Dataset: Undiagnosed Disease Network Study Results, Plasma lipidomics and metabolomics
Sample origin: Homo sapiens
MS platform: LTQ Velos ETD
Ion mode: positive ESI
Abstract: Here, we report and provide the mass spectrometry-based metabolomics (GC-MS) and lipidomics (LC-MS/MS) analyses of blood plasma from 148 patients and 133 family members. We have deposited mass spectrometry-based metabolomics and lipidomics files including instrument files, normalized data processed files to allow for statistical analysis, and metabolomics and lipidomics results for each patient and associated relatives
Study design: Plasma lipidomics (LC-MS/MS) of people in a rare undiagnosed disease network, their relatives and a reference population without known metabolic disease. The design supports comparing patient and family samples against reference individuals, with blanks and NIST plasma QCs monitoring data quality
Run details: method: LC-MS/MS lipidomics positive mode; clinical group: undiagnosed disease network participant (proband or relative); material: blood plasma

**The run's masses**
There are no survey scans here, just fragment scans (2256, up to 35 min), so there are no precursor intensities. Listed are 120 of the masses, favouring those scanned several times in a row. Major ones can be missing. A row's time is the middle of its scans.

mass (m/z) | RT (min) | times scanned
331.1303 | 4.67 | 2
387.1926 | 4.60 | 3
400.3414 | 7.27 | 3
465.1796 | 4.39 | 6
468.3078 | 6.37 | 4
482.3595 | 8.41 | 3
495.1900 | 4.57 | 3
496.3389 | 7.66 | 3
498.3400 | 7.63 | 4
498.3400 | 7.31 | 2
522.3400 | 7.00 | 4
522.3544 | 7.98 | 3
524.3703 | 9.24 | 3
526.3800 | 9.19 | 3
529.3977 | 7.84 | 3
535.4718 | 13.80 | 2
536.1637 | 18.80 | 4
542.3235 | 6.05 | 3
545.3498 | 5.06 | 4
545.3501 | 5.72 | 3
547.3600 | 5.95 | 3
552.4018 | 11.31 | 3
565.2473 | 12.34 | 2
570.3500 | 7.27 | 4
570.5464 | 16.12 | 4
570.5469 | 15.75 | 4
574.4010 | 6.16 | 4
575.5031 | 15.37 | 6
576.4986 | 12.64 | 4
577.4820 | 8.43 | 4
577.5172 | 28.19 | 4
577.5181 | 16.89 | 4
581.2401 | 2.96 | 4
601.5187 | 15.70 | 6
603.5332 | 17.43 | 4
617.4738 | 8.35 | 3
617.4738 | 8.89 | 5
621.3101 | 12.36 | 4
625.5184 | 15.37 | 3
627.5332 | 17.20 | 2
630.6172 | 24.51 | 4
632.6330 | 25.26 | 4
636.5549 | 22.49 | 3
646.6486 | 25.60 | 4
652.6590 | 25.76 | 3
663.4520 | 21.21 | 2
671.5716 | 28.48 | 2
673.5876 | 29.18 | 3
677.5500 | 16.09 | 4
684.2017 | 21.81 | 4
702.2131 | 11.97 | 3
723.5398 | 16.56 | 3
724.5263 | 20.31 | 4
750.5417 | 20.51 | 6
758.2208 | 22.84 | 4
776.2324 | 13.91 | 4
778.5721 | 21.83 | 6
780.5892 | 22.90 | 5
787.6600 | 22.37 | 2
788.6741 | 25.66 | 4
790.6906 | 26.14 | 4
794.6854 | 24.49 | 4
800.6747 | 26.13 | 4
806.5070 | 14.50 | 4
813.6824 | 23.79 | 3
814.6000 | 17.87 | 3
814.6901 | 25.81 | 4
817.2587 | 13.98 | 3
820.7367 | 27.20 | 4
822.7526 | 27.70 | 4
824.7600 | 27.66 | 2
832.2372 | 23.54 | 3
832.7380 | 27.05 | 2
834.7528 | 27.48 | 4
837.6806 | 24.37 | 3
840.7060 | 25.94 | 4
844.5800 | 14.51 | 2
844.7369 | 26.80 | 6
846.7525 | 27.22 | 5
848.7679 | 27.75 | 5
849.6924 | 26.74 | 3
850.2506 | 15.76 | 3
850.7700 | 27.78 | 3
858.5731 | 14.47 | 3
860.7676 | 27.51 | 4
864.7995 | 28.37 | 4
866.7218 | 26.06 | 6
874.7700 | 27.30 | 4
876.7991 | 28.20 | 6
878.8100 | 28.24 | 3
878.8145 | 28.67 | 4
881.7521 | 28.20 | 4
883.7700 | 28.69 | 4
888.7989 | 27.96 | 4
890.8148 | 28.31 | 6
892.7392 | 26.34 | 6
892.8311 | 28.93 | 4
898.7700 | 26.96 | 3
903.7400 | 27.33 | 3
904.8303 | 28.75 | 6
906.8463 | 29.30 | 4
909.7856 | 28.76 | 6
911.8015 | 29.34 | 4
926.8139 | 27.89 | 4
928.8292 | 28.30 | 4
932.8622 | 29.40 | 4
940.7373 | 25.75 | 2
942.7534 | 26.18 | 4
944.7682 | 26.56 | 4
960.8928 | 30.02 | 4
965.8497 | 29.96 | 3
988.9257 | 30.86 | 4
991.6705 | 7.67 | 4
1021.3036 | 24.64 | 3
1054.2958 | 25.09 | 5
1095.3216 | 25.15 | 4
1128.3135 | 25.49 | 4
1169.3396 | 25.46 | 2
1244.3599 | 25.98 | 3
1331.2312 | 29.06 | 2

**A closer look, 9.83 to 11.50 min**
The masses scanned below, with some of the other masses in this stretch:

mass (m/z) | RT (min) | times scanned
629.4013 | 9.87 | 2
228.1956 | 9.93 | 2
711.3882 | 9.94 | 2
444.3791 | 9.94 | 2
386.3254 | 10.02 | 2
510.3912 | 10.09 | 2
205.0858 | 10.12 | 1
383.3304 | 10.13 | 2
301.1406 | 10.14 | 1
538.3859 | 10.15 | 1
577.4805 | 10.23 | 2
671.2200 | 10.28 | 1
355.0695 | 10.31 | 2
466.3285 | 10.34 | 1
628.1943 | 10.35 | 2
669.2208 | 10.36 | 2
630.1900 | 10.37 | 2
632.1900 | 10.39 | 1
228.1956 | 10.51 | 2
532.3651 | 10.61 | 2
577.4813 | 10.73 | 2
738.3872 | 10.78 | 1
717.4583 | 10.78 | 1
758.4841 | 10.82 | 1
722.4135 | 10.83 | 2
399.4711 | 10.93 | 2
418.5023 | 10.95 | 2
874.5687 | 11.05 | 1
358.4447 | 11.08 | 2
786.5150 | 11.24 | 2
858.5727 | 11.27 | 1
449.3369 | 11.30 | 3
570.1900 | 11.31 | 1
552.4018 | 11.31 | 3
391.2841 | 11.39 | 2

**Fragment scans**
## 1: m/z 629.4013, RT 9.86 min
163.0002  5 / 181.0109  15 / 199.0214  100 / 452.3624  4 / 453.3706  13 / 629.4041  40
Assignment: Likely formula C35H58O8 ([M+Na]+, ion C35H58NaO8+).
Structure candidates for C35H58O8 [M+Na]+, most likely first: Cc1c(C)c2c(c(C)c1OC1OC(C(=O)O)C(O)C(O)C1O)CCC(C)(CCCC(C)CCCC(C)CCCC(C)C)O2 (in silico), p=14% | something else, p=86%
Assigned peaks: m/z 163.0002 C6H4NaO4+ | m/z 181.0109 C6H6NaO5+ | m/z 199.0214 C6H8NaO6+ | m/z 453.3706 C29H50NaO2+ | m/z 629.4041 precursor

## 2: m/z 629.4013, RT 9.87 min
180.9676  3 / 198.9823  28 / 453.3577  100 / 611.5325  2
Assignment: Likely formula C35H58O8 ([M+Na]+, ion C35H58NaO8+). This scan alone may not settle the call.
Structure candidates for C35H58O8 [M+Na]+, most likely first: Cc1c(C)c2c(c(C)c1OC1OC(C(=O)O)C(O)C(O)C1O)CCC(C)(CCCC(C)CCCC(C)CCCC(C)C)O2 (in silico), p=11% | something else, p=89%
Assigned peaks: m/z 453.3577 C27H49O5+

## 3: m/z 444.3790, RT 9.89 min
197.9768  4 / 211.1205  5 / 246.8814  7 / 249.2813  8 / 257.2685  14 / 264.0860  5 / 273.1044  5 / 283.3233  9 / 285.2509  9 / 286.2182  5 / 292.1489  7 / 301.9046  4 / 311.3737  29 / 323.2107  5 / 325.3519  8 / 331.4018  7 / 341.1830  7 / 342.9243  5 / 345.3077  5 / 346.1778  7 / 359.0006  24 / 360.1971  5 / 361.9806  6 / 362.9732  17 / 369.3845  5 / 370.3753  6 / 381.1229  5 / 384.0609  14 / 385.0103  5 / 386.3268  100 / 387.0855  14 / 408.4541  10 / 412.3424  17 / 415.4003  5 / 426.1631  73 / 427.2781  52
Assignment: Likely siloxane background ion. This scan alone may not settle the call.

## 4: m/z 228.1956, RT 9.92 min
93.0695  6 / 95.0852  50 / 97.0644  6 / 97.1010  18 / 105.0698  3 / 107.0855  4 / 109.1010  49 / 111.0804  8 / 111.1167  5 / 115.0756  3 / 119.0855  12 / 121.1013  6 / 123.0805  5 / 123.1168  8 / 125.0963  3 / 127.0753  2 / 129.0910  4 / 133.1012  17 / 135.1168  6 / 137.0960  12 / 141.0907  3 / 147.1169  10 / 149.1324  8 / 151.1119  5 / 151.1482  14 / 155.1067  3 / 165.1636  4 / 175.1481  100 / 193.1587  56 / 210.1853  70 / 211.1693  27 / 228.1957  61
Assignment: The ion is C13H26NO2+.
Assigned peaks: m/z 93.0695 C7H9+ | m/z 95.0852 C7H11+ | m/z 97.0644 C6H9O+ | m/z 97.1010 C7H13+ | m/z 109.1010 C8H13+ | m/z 111.0804 C7H11O+ | m/z 111.1167 C8H15+ | m/z 119.0855 C9H11+ | m/z 121.1013 C9H13+ | m/z 123.0805 C8H11O+ | m/z 123.1168 C9H15+ | m/z 133.1012 C10H13+ | m/z 135.1168 C10H15+ | m/z 147.1169 C11H15+ | m/z 149.1324 C11H17+ | m/z 151.1119 C10H15O+ | m/z 151.1482 C11H19+ (loss of C2H7NO2) | m/z 165.1636 C12H21+ (loss of CH5NO2) | m/z 175.1481 C13H19+ (loss of 2 H2O + NH3) | m/z 193.1587 C13H21O+ (loss of H2O + NH3) | m/z 210.1853 C13H24NO+ (loss of H2O) | m/z 211.1693 C13H23O2+ (loss of NH3) | m/z 228.1957 precursor

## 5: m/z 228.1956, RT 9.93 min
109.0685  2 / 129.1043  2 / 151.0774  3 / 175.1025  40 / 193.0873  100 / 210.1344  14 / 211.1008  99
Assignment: Best ion formula, uncertain: C13H26NO2+. This scan alone may not settle the call. Much of the strong signal is not assigned to this ion.

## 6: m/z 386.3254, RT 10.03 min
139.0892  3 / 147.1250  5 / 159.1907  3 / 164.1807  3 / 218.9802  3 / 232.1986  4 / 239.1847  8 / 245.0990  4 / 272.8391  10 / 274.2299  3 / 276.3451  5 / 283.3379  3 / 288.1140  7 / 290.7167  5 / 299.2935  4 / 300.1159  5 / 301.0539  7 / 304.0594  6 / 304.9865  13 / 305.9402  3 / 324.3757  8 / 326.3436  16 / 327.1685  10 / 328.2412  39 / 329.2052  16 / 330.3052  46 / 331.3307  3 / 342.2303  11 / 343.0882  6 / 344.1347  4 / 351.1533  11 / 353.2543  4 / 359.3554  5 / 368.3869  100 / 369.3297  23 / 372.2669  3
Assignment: Best ion formula, uncertain: C22H44NO4+. Much of the strong signal is not assigned to this ion.

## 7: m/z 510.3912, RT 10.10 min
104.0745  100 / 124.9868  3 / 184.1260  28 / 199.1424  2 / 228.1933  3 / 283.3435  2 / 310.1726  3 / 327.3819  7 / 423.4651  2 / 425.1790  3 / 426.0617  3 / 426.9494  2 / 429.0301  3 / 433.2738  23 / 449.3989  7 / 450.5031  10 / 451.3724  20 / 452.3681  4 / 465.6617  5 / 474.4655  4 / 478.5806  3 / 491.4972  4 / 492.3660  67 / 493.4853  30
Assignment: The ion is C26H57NO6P+.

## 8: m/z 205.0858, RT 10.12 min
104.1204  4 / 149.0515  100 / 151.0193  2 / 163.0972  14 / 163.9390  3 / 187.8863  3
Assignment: Best ion formula, uncertain: C12H13O3+. This scan alone may not settle the call. Much of the strong signal is not assigned to this ion.

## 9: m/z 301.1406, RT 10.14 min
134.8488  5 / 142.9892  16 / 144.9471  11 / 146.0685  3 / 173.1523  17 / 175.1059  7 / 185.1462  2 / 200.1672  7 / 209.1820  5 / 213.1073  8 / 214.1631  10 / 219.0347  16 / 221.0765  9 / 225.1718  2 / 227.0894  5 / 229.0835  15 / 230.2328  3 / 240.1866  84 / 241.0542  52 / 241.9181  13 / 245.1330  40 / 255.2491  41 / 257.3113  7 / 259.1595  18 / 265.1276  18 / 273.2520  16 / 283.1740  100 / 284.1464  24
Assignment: Best ion formula, uncertain: C16H22NaO4+. This scan alone may not settle the call. Much of the strong signal is not assigned to this ion.

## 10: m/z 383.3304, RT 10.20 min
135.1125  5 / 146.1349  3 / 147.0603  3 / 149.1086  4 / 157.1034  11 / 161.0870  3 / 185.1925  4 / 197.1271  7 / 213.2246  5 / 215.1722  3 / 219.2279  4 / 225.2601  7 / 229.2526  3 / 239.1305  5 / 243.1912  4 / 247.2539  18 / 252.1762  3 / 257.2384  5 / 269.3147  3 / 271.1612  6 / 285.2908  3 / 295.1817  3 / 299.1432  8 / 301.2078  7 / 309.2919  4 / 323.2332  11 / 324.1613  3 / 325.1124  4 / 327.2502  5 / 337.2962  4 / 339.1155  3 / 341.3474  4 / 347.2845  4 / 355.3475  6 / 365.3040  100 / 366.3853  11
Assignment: Best ion formula, uncertain: C27H43O+. This scan alone may not settle the call.

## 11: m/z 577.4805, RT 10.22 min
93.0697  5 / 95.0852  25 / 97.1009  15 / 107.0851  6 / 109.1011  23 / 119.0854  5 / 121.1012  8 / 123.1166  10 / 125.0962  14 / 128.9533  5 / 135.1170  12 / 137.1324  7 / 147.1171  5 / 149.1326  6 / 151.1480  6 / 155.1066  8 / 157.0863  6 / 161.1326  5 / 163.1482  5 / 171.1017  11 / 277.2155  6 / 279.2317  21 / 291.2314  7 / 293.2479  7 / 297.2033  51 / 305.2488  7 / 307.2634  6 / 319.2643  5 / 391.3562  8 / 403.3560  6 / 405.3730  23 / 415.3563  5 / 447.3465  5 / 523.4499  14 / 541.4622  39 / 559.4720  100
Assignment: Likely formula C36H64O5 ([M+H]+, ion C36H65O5+).
Assigned peaks: m/z 93.0697 C7H9+ | m/z 95.0852 C7H11+ | m/z 97.1009 C7H13+ | m/z 107.0851 C8H11+ | m/z 109.1011 C8H13+ | m/z 119.0854 C9H11+ | m/z 121.1012 C9H13+ | m/z 123.1166 C9H15+ | m/z 125.0962 C8H13O+ | m/z 135.1170 C10H15+ | m/z 137.1324 C10H17+ | m/z 147.1171 C11H15+ | m/z 149.1326 C11H17+ | m/z 151.1480 C11H19+ | m/z 155.1066 C9H15O2+ | m/z 157.0863 C8H13O3+ | m/z 161.1326 C12H17+ | m/z 163.1482 C12H19+ | m/z 171.1017 C9H15O3+ | m/z 277.2155 C18H29O2+ | m/z 279.2317 C18H31O2+ | m/z 291.2314 C19H31O2+ | m/z 293.2479 C19H33O2+ | m/z 307.2634 C20H35O2+ | m/z 391.3562 C26H47O2+ | m/z 403.3560 C27H47O2+ | m/z 405.3730 C27H49O2+ | m/z 415.3563 C28H47O2+ | m/z 447.3465 C28H47O4+ | m/z 523.4499 C36H59O2+ (loss of 3 H2O) | m/z 541.4622 C36H61O3+ (loss of 2 H2O) | m/z 559.4720 C36H63O4+ (loss of H2O)

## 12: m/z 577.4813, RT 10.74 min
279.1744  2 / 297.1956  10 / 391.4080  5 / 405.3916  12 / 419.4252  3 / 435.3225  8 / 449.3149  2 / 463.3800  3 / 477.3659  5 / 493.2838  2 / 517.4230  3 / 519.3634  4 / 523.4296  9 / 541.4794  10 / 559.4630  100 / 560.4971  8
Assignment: Best ion formula, uncertain: C36H65O5+.

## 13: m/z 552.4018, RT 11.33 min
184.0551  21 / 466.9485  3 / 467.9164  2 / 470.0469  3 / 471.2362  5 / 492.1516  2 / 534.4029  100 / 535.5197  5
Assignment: The ion is C28H59NO7P+. This scan alone may not settle the call. Much of the strong signal is not assigned to this ion.

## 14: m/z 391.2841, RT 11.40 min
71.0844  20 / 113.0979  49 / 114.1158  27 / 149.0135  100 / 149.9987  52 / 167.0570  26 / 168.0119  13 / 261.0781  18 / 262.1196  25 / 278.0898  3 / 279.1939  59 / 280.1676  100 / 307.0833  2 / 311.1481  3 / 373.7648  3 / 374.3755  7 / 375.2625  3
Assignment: Best ion formula, uncertain: C24H39O4+. Much of the strong signal is not assigned to this ion.

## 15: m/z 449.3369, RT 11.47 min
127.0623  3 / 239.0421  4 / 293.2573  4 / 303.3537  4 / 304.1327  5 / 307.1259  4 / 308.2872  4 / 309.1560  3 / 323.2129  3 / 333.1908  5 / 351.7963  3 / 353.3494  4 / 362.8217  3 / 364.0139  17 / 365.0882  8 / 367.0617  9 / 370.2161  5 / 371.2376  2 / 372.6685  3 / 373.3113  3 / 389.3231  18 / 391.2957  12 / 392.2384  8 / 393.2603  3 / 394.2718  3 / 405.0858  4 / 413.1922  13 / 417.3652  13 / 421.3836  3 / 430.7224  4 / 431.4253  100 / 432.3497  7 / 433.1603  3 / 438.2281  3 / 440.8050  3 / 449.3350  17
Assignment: Best ion formula, uncertain: C26H45N2O4+. This scan alone may not settle the call. Much of the strong signal is not assigned to this ion.

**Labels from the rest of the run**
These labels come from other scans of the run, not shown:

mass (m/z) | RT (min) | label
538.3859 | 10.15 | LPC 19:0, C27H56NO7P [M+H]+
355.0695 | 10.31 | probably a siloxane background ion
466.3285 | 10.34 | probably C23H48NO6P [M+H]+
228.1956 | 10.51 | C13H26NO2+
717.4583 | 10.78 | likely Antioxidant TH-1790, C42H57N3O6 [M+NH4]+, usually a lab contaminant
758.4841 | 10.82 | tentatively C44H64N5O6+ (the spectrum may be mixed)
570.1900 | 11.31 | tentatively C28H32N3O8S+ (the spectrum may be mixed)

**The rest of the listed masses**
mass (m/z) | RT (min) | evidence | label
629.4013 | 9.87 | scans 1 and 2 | probably C35H58O8 [M+Na]+
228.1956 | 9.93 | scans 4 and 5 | C13H26NO2+
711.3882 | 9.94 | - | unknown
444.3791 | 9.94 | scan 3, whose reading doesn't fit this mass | unknown
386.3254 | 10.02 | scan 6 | tentatively C22H44NO4+ (the spectrum may be mixed)
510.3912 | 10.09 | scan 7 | probably C26H57NO6P+
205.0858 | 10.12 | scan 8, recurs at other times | tentatively C12H13O3+ (the spectrum may be mixed) (perhaps background, or a peak's tail)
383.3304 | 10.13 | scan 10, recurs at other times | tentatively C27H43O+ (perhaps background, or a peak's tail)
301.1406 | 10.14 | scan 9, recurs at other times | tentatively C16H22NaO4+ (the spectrum may be mixed) (perhaps background, or a peak's tail)
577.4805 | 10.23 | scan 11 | probably C36H64O5 [M+H]+
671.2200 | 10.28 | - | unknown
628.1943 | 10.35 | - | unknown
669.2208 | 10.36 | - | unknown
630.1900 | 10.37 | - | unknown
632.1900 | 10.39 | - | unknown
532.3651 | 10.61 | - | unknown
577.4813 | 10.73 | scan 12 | tentatively C36H65O5+
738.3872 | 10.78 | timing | probably [M+K]+ of the molecule that gives 717.4583 (likely Antioxidant TH-1790), usually a lab contaminant
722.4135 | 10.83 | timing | probably [M+Na]+ of the molecule that gives 717.4583 (likely Antioxidant TH-1790), usually a lab contaminant
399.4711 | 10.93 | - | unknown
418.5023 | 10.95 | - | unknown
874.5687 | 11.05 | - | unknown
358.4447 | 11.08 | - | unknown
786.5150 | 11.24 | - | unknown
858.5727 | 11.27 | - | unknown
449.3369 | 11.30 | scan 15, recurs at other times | tentatively C26H45N2O4+ (the spectrum may be mixed) (perhaps background, or a peak's tail)
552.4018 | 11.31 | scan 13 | probably C28H59NO7P+ (the spectrum may be mixed)
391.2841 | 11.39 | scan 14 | tentatively C24H39O4+ (the spectrum may be mixed)

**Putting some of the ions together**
- At 10.78 min, 3 masses probably come from one molecule, likely Antioxidant TH-1790 (C42H57N3O6), usually a lab contaminant: 717.4583 [M+NH4]+, 722.4135 [M+Na]+ and 738.3872 [M+K]+.